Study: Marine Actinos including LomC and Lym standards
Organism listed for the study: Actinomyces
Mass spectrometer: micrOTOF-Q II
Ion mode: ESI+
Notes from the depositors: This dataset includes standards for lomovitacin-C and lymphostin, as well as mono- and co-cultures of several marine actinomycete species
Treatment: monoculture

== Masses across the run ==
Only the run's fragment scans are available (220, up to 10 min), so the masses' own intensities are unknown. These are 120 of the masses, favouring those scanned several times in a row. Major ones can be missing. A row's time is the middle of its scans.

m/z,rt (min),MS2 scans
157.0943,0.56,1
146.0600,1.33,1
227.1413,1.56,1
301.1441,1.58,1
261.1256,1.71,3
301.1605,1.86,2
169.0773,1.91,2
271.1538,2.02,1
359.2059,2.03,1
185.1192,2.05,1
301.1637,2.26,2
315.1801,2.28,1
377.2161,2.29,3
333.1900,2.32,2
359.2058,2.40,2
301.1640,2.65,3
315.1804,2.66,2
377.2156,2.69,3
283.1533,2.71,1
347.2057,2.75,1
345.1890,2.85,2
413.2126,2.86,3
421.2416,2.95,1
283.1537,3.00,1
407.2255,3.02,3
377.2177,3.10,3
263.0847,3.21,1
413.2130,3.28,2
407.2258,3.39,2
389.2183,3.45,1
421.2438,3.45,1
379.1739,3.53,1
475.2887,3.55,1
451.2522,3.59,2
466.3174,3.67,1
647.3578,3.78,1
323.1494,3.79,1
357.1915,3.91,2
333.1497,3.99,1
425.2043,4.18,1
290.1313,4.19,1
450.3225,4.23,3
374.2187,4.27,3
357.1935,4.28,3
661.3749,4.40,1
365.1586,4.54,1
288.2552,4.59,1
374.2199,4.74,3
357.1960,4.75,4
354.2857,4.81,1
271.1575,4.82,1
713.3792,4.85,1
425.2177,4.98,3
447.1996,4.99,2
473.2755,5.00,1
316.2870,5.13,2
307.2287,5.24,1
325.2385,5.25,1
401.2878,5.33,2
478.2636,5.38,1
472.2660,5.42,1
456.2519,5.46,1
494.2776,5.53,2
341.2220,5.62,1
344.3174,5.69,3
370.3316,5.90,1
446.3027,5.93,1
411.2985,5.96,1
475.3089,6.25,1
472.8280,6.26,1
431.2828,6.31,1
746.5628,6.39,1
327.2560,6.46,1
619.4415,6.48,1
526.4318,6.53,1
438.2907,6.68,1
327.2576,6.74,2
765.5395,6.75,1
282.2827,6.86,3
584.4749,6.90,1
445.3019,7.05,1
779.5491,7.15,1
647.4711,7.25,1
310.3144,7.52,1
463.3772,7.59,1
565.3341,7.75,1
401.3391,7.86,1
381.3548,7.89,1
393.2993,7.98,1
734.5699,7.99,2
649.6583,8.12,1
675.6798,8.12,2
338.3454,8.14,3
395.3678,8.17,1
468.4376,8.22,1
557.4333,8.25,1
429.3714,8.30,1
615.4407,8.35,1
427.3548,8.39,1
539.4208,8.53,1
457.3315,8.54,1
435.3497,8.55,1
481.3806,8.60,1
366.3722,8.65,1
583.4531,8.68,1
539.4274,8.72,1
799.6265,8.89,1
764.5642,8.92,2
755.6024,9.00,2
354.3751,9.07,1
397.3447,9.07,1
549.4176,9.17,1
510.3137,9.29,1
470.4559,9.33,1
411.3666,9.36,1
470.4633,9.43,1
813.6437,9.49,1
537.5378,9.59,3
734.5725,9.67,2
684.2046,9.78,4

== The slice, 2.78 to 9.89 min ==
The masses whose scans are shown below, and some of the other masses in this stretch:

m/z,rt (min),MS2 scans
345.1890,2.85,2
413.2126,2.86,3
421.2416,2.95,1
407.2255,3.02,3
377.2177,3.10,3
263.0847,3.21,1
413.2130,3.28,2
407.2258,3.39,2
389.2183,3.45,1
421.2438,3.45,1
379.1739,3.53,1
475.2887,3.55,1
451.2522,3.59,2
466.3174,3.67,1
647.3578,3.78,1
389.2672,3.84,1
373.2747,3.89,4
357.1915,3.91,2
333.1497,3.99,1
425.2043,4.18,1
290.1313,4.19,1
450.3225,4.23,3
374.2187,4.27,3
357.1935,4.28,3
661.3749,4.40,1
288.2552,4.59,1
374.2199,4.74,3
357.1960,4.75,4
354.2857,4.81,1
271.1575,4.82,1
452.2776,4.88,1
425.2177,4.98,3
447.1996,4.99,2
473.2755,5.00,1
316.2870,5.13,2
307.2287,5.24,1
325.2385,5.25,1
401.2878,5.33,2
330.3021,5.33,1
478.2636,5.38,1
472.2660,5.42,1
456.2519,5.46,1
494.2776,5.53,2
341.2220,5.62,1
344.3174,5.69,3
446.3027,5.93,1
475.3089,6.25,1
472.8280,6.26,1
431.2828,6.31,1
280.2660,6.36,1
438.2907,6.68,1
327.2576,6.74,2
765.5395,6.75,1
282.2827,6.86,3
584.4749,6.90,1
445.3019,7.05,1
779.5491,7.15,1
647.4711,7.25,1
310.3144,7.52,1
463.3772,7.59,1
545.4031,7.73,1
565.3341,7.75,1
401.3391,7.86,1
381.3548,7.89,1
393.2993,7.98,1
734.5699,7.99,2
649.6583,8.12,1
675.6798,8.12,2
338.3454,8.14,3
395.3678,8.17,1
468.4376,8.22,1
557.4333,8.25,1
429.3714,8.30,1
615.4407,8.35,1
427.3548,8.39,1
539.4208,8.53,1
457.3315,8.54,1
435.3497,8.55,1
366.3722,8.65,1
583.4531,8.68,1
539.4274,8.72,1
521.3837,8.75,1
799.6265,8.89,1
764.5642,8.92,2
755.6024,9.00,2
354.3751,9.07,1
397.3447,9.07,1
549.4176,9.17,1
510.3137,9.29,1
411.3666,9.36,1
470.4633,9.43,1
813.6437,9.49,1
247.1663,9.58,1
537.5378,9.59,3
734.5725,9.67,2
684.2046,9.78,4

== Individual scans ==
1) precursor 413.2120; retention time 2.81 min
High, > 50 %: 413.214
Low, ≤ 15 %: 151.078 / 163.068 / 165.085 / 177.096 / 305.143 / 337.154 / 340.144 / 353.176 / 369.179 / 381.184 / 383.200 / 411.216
[M+Na]+ of C15H30N6O6; best candidate, uncertain: Hexa(methoxymethyl)melamine, COCN(COC)c1nc(N(COC)COC)nc(N(COC)COC)n1. (p = 0.70).
Peak formulas, by exact mass:
- 369.179 C14H26N4NaO6+ (CH4N2 lost)
- 381.184 C14H26N6NaO5+ (CH4O lost)
- 383.200 C14H28N6NaO5+ (CH2O lost)
- 413.214 precursor

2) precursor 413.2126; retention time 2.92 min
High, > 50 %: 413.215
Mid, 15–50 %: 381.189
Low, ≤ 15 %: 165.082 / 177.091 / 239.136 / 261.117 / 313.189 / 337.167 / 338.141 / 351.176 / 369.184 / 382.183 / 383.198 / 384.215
[M+Na]+ of C15H30N6O6; best candidate, uncertain: Hexa(methoxymethyl)melamine, COCN(COC)c1nc(N(COC)COC)nc(N(COC)COC)n1. (p = 0.70).
Peak formulas, by exact mass:
- 313.189 C14H25N4O4+
- 338.141 C12H21N5NaO5+ (C3H9NO lost)
- 369.184 C13H26N6NaO5+ (C2H4O lost)
- 381.189 C14H26N6NaO5+ (CH4O lost)
- 383.198 C14H28N6NaO5+ (CH2O lost)
- 413.215 precursor

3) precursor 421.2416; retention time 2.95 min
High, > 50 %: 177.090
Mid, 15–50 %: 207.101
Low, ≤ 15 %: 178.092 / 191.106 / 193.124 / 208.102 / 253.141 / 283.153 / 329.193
[M+H]+ of C16H32N6O7, probably COCOCN(COC)c1nc(N(COC)COC)nc(N(COC)COC)n1. (p = 0.75). Class: Organonitrogen compounds.
Peak formulas, by exact mass:
- 329.193 C13H25N6O4+ (C3H8O3 lost)
Structure candidates for C16H32N6O7 [M+H]+, most likely first:
- COCOCN(COC)c1nc(N(COC)COC)nc(N(COC)COC)n1, p=0.75
- none of these, p=0.25

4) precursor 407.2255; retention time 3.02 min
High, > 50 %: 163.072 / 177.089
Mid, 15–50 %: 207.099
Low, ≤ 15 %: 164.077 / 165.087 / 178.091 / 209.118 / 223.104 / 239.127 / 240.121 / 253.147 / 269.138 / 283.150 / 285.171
Ion C15H31N6O7+, likely [M+H]+ of C15H30N6O7; structure open. A better scan would help confirm this. (p = 0.70).
Peak formulas, by exact mass:
- 283.150 C10H23N2O7+
Structure candidates for C15H30N6O7 [M+H]+, most likely first:
- COCOCN(COC)c1nc(N(CO)COC)nc(N(COC)COC)n1, p=0.31
- none of these, p=0.69

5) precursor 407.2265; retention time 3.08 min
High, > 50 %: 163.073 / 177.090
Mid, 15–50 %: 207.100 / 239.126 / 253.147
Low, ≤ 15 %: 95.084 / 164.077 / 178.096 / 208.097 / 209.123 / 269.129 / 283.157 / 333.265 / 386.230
Ion C15H31N6O7+, likely [M+H]+ of C15H30N6O7; structure open. A better scan would help confirm this. (p = 0.70).
Peak formulas, by exact mass:
- 208.097 C11H14NO3+
- 209.123 C6H17N4O4+
Structure candidates for C15H30N6O7 [M+H]+, most likely first:
- COCOCN(COC)c1nc(N(CO)COC)nc(N(COC)COC)n1, p=0.31
- none of these, p=0.69

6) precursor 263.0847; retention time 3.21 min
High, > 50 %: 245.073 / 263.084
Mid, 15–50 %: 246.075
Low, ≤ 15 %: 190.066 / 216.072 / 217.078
Ion C16H11N2O2+, likely [M+H]+ of C16H10N2O2; structure open. (p = 0.91).
Peak formulas, by exact mass:
- 190.066 C14H8N+ (C2H3NO2 lost)
- 217.078 C15H9N2+ (CH2O2 lost)
- 245.073 C16H9N2O+ (H2O lost)
- 263.084 precursor
Structure candidates for C16H10N2O2 [M+H]+, most likely first:
- 5,12-dihydroquinolino[4,3-b]quinoline-6,7-dione, O=c1[nH]c2ccccc2c2[nH]c3ccccc3c(=O)c12, p=0.10
- 5,8-dihydroquinolino[3,4-c]quinoline-6,7-dione, O=c1[nH]c2ccccc2c2c1c(=O)[nH]c1ccccc12, p=0.08
- 6H-indolo[2,3-b]quinoline-4-carboxylic acid, O=C(O)c1cccc2cc3c(nc12)[nH]c1ccccc13, p=0.05
- none of these, p=0.77

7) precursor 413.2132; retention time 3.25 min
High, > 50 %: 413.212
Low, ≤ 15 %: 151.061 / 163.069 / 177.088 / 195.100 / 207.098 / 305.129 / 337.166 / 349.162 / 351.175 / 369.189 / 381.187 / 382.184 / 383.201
[M+Na]+ of C15H30N6O6, probably Hexa(methoxymethyl)melamine, COCN(COC)c1nc(N(COC)COC)nc(N(COC)COC)n1. (p = 0.78).
Peak formulas, by exact mass:
- 381.187 C14H26N6NaO5+ (CH4O lost)
- 383.201 C14H28N6NaO5+ (CH2O lost)
- 413.212 precursor
Structure candidates for C15H30N6O6 [M+Na]+, most likely first:
- Hexa(methoxymethyl)melamine, COCN(COC)c1nc(N(COC)COC)nc(N(COC)COC)n1, p=0.78
- none of these, p=0.22

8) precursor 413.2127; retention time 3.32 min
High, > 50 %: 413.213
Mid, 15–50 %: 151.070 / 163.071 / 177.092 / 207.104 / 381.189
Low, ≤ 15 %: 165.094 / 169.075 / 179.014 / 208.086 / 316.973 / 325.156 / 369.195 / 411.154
[M+Na]+ of C15H30N6O6, probably Hexa(methoxymethyl)melamine, COCN(COC)c1nc(N(COC)COC)nc(N(COC)COC)n1. (p = 0.77). Class: Organonitrogen compounds. This ion alone may not settle the call.
Peak formulas, by exact mass:
- 381.189 C14H26N6NaO5+ (CH4O lost)
- 413.213 precursor

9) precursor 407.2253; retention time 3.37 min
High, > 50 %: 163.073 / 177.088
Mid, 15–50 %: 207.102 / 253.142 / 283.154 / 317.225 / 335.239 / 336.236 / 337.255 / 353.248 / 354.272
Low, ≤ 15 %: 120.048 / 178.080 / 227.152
Tentative composition C15H31N6O7+. A better scan would help confirm this. (p = 0.72).
Peak formulas, by exact mass:
- 227.152 C10H19N4O2+
- 335.239 C13H31N6O4+ (C2O3 lost)
Structure candidates for C15H30N6O7 [M+H]+, most likely first:
- COCOCN(COC)c1nc(N(CO)COC)nc(N(COC)COC)n1, p=0.31
- none of these, p=0.69

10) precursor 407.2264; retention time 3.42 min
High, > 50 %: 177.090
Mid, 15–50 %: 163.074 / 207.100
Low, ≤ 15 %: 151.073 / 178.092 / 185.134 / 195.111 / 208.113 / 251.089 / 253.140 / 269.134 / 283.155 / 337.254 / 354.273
Ion C15H31N6O7+, likely [M+H]+ of C15H30N6O7; structure open. A better scan would help confirm this. (p = 0.70).
Peak formulas, by exact mass:
- 251.089 C8H15N2O7+
- 253.140 C9H21N2O6+
- 269.134 C9H21N2O7+
Structure candidates for C15H30N6O7 [M+H]+, most likely first:
- COCOCN(COC)c1nc(N(CO)COC)nc(N(COC)COC)n1, p=0.31
- none of these, p=0.69

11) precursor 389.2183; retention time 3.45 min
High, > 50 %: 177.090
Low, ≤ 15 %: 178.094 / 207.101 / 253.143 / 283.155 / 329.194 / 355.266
Ion C15H29N6O6+, likely [M+H]+ of C15H28N6O6; structure open. (p = 0.86).
Peak formulas, by exact mass:
- 283.155 C11H19N6O3+
Structure candidates for C15H28N6O6 [M+H]+, most likely first:
- COCN(COC)c1nc(N(COC)COC)nc(N2COC(C)OC2)n1, p=0.10
- COCN(COC)c1nc(N(COC)COC)nc(N(COC)C(C)=O)n1 (in silico), p=0.03
- none of these, p=0.87

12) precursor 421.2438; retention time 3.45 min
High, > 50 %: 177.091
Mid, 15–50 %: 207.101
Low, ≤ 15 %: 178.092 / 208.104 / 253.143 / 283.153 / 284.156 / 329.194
[M+H]+ of C16H32N6O7, probably COCOCN(COC)c1nc(N(COC)COC)nc(N(COC)COC)n1. (p = 0.75). Class: Organonitrogen compounds.
Peak formulas, by exact mass:
- 329.194 C13H25N6O4+ (C3H8O3 lost)
Structure candidates for C16H32N6O7 [M+H]+, most likely first:
- COCOCN(COC)c1nc(N(COC)COC)nc(N(COC)COC)n1, p=0.75
- none of these, p=0.25

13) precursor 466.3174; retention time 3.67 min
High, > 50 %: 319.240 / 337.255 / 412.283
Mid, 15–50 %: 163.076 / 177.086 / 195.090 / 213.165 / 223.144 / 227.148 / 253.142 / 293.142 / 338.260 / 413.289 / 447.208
[M+H]+ of C26H43NO6; a weak lead is glycocholic acid, CC(CCC(=O)NCC(=O)O)C1CCC2C3C(O)CC4CC(O)CCC4(C)C3CC(O)C12C or something close to it. (p = 0.61). Class: Steroids and steroid derivatives.
Peak formulas, by exact mass:
- 163.076 C10H11O2+
- 213.165 C16H21+
- 253.142 C14H21O4+
- 293.142 C16H21O5+
- 319.240 C24H31+
- 337.255 C24H33O+
- 412.283 C26H38NO3+ (3 H2O lost)

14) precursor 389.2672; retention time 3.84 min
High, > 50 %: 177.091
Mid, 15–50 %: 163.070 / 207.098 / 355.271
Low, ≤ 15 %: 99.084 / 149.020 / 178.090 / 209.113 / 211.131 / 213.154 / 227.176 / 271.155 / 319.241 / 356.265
Tentative composition C24H37O4+. The call may need more than this one scan. Some main peaks are unassigned, so the spectrum may be mixed.

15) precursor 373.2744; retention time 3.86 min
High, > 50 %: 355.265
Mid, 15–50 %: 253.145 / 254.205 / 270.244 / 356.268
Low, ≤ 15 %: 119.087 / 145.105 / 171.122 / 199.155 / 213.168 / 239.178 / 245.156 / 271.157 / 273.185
Tentative composition C24H37O3+. (p = 0.84). Class: Steroids and steroid derivatives.
Peak formulas, by exact mass:
- 119.087 C9H11+
- 239.178 C18H23+
- 245.156 C16H21O2+
- 273.185 C18H25O2+
- 355.265 C24H35O2+ (H2O lost)

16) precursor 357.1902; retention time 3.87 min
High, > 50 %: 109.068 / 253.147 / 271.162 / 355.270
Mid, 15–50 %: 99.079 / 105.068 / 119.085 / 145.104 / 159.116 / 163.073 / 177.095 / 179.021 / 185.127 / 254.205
No formula scored well. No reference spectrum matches.

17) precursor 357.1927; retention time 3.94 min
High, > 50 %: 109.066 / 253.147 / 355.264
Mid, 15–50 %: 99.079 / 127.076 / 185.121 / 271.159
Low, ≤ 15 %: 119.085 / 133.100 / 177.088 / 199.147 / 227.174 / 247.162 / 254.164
Tentative composition C18H29O7+. The call may need more than this one scan. Some main peaks are unassigned, so the spectrum may be mixed.

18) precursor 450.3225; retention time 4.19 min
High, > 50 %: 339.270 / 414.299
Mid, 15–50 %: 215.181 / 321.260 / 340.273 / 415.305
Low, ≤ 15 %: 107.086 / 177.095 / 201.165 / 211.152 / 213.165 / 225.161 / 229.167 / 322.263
Formula C26H43NO5, ion [M+H]+. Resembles glycodeoxycholic acid (C12CCC3C(CC(O)C4(C)C(C(C)CCC(=O)NCC(=O)O)CCC34)C1(C)CCC(O)C2) but not peak for peak; possibly an isomer. (Steroids and steroid derivatives).
Peak formulas, by exact mass:
- 107.086 C8H11+
- 201.165 C15H21+
- 213.165 C16H21+
- 215.181 C16H23+
- 225.161 C17H21+
- 339.270 C24H35O+
- 414.299 C26H40NO3+ (2 H2O lost)

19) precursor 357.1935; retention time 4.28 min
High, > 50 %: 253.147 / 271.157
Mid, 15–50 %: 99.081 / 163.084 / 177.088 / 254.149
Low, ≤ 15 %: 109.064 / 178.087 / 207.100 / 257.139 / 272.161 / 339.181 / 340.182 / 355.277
Ranked ion formulas (unconfirmed): C19H25N4O3+, score 0.53; C17H30N2O4P+, score 0.30. The first would be C19H24N4O3 as [M+H]+. Under C19H25N4O3+: fragments: 339.181 C19H23N4O2+, 271.157 C15H19N4O+, 257.139 C14H17N4O+, 253.147 C15H17N4+, 178.087 C10H12NO2+, 163.084 C4H11N4O3+, 109.064 C7H9O+, 99.081 C6H11O+. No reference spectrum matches.

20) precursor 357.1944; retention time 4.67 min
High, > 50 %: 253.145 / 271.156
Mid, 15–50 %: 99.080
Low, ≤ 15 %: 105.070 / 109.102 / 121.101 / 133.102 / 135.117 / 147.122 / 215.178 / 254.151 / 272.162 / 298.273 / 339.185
Low-mass fragments fit 109.102 C8H13+. Ranked ion formulas (unconfirmed): C17H30N2O4P+, score 0.48; C19H25N4O3+, score 0.29. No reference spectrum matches.

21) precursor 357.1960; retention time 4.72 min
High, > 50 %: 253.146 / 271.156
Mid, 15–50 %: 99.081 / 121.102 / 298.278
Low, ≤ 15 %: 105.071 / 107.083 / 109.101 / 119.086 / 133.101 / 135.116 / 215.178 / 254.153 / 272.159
Ranked ion formulas (unconfirmed): C17H30N2O4P+, score 0.20. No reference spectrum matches.

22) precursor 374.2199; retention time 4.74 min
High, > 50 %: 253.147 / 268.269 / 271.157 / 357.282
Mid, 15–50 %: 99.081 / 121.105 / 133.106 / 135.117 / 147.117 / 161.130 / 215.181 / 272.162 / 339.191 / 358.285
No formula scored well. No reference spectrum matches.

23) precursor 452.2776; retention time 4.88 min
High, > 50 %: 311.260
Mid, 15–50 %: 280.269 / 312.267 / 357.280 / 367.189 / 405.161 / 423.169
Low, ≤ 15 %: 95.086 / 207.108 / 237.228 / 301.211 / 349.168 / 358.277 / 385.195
LPE 16:1, C21H42NO7P, [M+H]+; lysophosphatidylethanolamine by its class-specific fragments.
Peak formulas, by exact mass:
- 95.086 C7H11+
- 311.260 C19H35O3+
- 367.189 C16H32O7P+ (C5H11N lost)

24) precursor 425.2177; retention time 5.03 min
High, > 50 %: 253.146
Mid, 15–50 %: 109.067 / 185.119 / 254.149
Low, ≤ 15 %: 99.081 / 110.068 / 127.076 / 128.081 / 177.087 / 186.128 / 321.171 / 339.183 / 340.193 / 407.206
Low-mass fragments fit 109.067 C7H9O+. No formula scored well. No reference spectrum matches.

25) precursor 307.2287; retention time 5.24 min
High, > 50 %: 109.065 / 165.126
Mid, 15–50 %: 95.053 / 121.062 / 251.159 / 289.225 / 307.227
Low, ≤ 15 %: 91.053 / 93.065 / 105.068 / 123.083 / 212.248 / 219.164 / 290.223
Composition C19H31O3+; not identified further. (p = 0.94).
Peak formulas, by exact mass:
- 91.053 C7H7+
- 109.065 C7H9O+
- 165.126 C11H17O+
- 307.227 precursor

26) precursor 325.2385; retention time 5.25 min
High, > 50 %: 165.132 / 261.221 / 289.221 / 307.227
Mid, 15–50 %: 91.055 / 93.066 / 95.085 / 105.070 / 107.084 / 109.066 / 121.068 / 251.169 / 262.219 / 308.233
Composition C19H33O4+; not identified further. (p = 0.96).
Peak formulas, by exact mass:
- 91.055 C7H7+
- 95.085 C7H11+
- 105.070 C8H9+
- 107.084 C8H11+
- 109.066 C7H9O+
- 261.221 C18H29O+ (CH2O2 + H2O lost)
- 307.227 C19H31O3+ (H2O lost)
Structure candidates for C19H32O4 [M+H]+, most likely first:
- Protolichesterinic acid, C=C1C(=O)OC(CCCCCCCCCCCCC)C1C(=O)O, p=0.11
- 5-oxo-4-propan-2-ylidene-2-undecyloxolane-3-carboxylic acid, CCCCCCCCCCCC1OC(=O)C(=C(C)C)C1C(=O)O, p=0.06
- none of these, p=0.83

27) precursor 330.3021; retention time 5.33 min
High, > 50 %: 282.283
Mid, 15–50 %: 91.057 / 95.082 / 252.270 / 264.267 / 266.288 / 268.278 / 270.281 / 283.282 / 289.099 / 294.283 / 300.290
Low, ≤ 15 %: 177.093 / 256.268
Tentative composition C19H40NO3+.

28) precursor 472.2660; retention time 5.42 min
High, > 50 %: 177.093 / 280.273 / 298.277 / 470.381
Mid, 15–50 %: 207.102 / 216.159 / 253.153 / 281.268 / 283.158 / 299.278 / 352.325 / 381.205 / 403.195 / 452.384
No formula scored well. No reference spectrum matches.

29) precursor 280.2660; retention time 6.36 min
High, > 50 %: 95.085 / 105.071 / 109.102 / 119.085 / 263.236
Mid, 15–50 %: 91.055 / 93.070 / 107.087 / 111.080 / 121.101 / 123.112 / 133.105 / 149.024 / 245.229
Tentatively the lipid FA 18:2 amide (C18H33NO, [M+H]+). (p = 0.76).
Peak formulas, by exact mass:
- 91.055 C7H7+
- 93.070 C7H9+
- 95.085 C7H11+
- 105.071 C8H9+
- 107.087 C8H11+
- 109.102 C8H13+
- 111.080 C7H11O+
- 119.085 C9H11+
- 121.101 C9H13+
- 245.229 C18H29+ (H2O + NH3 lost)
- 263.236 C18H31O+ (NH3 lost)

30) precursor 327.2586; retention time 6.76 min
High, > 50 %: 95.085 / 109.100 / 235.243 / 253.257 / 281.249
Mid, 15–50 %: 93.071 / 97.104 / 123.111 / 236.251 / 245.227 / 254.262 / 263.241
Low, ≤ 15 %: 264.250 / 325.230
Ion C19H35O4+, likely [M+H]+ of C19H34O4; structure open. (p = 0.78).
Peak formulas, by exact mass:
- 93.071 C7H9+
- 95.085 C7H11+
- 109.100 C8H13+
- 235.243 C17H31+ (C2H4O4 lost)
- 245.227 C18H29+
- 281.249 C18H33O2+ (CH2O2 lost)

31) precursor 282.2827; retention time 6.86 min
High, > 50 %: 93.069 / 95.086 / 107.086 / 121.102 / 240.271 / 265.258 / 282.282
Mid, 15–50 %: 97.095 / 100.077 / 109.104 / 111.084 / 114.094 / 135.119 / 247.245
Composition C18H36NO+; not identified further. (p = 0.99).
Peak formulas, by exact mass:
- 93.069 C7H9+
- 95.086 C7H11+
- 100.077 C5H10NO+
- 107.086 C8H11+
- 121.102 C9H13+
- 240.271 C16H34N+ (C2H2O lost)
- 247.245 C18H31+ (H2O + NH3 lost)
- 282.282 precursor

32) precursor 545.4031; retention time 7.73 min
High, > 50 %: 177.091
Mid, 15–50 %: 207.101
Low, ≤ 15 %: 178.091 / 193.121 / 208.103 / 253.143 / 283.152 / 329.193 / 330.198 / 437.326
Ranked ion formulas (unconfirmed): C30H58O6P+, score 0.13; C29H57N2O5S+, score 0.09. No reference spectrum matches.

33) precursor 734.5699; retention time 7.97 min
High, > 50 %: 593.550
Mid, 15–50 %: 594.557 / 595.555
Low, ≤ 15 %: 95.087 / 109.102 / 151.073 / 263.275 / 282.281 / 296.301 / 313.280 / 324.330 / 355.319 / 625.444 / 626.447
Fragments are those of a phosphatidylethanolamine. Mass fits PE 35:0, C40H80NO8P, as [M+H]+.
Peak formulas, by exact mass:
- 95.087 C7H11+
- 109.102 C8H13+
- 282.281 C18H36NO+
- 324.330 C21H42NO+
- 355.319 C22H43O3+
- 593.550 C38H73O4+

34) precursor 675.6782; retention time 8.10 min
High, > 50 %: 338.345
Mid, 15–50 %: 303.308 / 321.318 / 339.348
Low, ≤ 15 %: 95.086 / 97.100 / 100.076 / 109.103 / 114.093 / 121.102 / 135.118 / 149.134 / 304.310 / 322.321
Composition C44H87N2O2+; not identified further. (p = 1.00). Class: Fatty Acyls.
Peak formulas, by exact mass:
- 95.086 C7H11+
- 97.100 C7H13+
- 100.076 C5H10NO+
- 109.103 C8H13+
- 114.093 C6H12NO+
- 121.102 C9H13+
- 135.118 C10H15+
- 149.134 C11H17+
- 303.308 C22H39+
- 321.318 C22H41O+
- 338.345 C22H44NO+

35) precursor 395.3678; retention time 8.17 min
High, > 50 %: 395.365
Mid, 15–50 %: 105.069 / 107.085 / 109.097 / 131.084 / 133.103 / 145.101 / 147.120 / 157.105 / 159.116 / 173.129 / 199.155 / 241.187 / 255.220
Composition C29H47+; not identified further. A better scan would help confirm this.

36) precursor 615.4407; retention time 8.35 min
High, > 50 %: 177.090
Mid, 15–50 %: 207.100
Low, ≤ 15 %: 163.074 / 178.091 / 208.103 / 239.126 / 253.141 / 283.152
Tentative composition C30H59N6O7+. (p = 0.51)

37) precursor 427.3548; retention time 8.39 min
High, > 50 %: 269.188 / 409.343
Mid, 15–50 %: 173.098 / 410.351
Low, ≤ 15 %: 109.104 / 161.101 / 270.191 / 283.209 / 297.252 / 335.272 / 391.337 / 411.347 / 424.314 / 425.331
Neutral losses: H2O to 409.343. Ranked ion formulas (unconfirmed): C24H47N2O4+, score 0.87. The first would be C24H46N2O4 as [M+H]+. Under C24H47N2O4+: assigned product ions: 409.343 C24H45N2O3+, 297.252 C17H33N2O2+, 269.188 C14H25N2O3+, 173.098 C12H13O+. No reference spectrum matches.

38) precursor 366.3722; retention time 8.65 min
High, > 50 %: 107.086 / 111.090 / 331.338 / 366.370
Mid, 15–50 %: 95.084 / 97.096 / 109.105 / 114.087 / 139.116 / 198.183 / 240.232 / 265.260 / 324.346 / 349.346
Tentative composition C24H48NO+. Some main peaks are unassigned, so the spectrum may be mixed.

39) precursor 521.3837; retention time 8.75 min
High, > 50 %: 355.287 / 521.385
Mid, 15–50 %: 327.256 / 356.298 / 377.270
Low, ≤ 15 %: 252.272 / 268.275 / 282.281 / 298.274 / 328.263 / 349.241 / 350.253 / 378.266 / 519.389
Ion C29H54NaO6+, likely [M+Na]+ of C29H54O6; structure open. (p = 0.79). Class: Glycerolipids.
Peak formulas, by exact mass:
- 327.256 C19H35O4+
- 355.287 C21H39O4+
- 377.270 C21H38NaO4+
- 521.385 precursor

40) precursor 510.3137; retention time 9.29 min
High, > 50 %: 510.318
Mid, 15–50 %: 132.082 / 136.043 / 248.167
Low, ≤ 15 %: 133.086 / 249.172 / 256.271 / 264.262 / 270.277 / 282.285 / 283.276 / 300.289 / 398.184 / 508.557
[M+H]+ of C33H39N3O2; best candidate, uncertain: Cyasorb, CCCCCCCCOc1ccc(-c2nc(-c3ccc(C)cc3C)nc(-c3ccc(C)cc3C)n2)c(O)c1.

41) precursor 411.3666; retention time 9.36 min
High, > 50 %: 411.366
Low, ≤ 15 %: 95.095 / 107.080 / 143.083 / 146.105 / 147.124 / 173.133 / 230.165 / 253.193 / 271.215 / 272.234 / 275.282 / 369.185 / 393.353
Tentative composition C29H47O+. A better scan would help confirm this.

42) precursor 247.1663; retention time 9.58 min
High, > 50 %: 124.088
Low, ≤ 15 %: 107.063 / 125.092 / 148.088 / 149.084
Tentative composition C12H19N6+. (p = 0.74).
Peak formulas, by exact mass:
- 124.088 C6H10N3+
- 148.088 C8H10N3+ (C4H9N3 lost)
- 149.084 C7H9N4+ (C5H10N2 lost)

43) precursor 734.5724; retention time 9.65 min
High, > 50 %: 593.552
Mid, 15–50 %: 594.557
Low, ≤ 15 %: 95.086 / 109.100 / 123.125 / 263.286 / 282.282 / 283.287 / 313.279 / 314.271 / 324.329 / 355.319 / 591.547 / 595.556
[M+H]+ of PE 35:0, C40H80NO8P (rule-based lipid annotation). Only the total of carbons and double bonds is known.
Peak formulas, by exact mass:
- 95.086 C7H11+
- 109.100 C8H13+
- 282.282 C18H36NO+
- 314.271 C18H36NO3+
- 355.319 C22H43O3+
- 593.552 C38H73O4+

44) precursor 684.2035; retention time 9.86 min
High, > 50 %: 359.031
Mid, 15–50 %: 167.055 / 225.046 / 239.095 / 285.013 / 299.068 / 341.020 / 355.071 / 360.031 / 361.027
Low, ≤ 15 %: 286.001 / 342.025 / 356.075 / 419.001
Reads as siloxane background ion. (p = 0.95)

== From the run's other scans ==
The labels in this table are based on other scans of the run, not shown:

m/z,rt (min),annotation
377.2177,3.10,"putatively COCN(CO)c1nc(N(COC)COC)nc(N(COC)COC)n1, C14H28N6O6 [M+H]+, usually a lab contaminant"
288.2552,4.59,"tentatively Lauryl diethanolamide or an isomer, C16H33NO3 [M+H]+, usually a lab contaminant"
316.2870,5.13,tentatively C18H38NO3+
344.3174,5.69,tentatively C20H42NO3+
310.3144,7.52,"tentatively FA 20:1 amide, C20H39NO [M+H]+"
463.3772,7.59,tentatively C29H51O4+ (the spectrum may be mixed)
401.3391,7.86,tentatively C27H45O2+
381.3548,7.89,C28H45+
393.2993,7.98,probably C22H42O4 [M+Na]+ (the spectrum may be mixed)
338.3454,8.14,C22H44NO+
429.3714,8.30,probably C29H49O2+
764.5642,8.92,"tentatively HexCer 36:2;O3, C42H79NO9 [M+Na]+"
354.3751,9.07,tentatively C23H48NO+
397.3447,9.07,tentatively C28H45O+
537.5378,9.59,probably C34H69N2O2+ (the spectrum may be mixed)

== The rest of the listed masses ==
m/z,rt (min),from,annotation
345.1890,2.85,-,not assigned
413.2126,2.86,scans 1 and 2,"tentatively Hexa(methoxymethyl)melamine, C15H30N6O6 [M+Na]+, usually a lab contaminant"
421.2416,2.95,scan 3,"likely COCOCN(COC)c1nc(N(COC)COC)nc(N(COC)COC)n1, C16H32N6O7 [M+H]+, usually a lab contaminant"
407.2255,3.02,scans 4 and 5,probably C15H30N6O7 [M+H]+
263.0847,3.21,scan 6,probably C16H10N2O2 [M+H]+
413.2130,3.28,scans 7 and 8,"likely Hexa(methoxymethyl)melamine, C15H30N6O6 [M+Na]+, usually a lab contaminant"
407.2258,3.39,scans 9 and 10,probably C15H30N6O7 [M+H]+
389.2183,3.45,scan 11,probably C15H28N6O6 [M+H]+
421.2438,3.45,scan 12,"likely COCOCN(COC)c1nc(N(COC)COC)nc(N(COC)COC)n1, C16H32N6O7 [M+H]+, usually a lab contaminant"
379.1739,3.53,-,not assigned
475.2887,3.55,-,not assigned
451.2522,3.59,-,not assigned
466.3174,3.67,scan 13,"tentatively glycocholic acid or an isomer, C26H43NO6 [M+H]+"
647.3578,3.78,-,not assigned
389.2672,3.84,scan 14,tentatively C24H37O4+ (the spectrum may be mixed)
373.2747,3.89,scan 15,tentatively C24H37O3+
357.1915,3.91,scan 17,tentatively C18H29O7+ (the spectrum may be mixed)
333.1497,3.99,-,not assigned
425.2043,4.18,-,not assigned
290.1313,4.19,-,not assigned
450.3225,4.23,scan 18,"tentatively glycodeoxycholic acid or an isomer, C26H43NO5 [M+H]+"
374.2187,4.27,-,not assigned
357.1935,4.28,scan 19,not assigned
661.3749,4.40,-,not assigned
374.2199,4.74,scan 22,not assigned
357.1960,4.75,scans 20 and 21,not assigned
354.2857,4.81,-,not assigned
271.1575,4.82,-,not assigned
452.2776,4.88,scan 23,"LPE 16:1, C21H42NO7P [M+H]+"
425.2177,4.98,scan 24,not assigned
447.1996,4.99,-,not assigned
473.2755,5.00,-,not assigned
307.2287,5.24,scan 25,C19H31O3+
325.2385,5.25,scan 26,C19H33O4+
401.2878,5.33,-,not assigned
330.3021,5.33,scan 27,tentatively C19H40NO3+
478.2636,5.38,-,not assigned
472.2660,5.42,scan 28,not assigned
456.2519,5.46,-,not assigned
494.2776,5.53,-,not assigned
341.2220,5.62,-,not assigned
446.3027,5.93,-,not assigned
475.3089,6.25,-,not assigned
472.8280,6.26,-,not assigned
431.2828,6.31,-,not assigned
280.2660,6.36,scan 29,"tentatively FA 18:2 amide, C18H33NO [M+H]+, usually a lab contaminant"
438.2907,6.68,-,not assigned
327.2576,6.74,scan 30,probably C19H34O4 [M+H]+
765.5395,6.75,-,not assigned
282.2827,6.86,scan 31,C18H36NO+
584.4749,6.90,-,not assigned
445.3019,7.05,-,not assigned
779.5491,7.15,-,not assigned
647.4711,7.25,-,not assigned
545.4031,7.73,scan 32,not assigned
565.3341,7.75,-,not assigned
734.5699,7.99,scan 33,"PE 35:0, C40H80NO8P [M+H]+"
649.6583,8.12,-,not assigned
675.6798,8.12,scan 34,C44H87N2O2+
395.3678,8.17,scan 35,probably C29H47+
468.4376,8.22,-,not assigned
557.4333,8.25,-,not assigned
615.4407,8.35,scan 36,tentatively C30H59N6O7+
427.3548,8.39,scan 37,not assigned
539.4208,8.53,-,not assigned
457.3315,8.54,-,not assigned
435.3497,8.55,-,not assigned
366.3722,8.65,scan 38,tentatively C24H48NO+ (the spectrum may be mixed)
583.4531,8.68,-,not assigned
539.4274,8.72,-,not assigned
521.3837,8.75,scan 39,probably C29H54O6 [M+Na]+
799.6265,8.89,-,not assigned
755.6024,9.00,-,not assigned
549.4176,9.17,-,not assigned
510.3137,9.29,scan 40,"tentatively Cyasorb, C33H39N3O2 [M+H]+, usually a lab contaminant"
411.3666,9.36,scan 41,tentatively C29H47O+
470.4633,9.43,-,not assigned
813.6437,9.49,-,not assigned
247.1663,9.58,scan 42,tentatively C12H19N6+
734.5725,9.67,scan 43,"PE 35:0, C40H80NO8P [M+H]+"
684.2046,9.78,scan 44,probably a siloxane background ion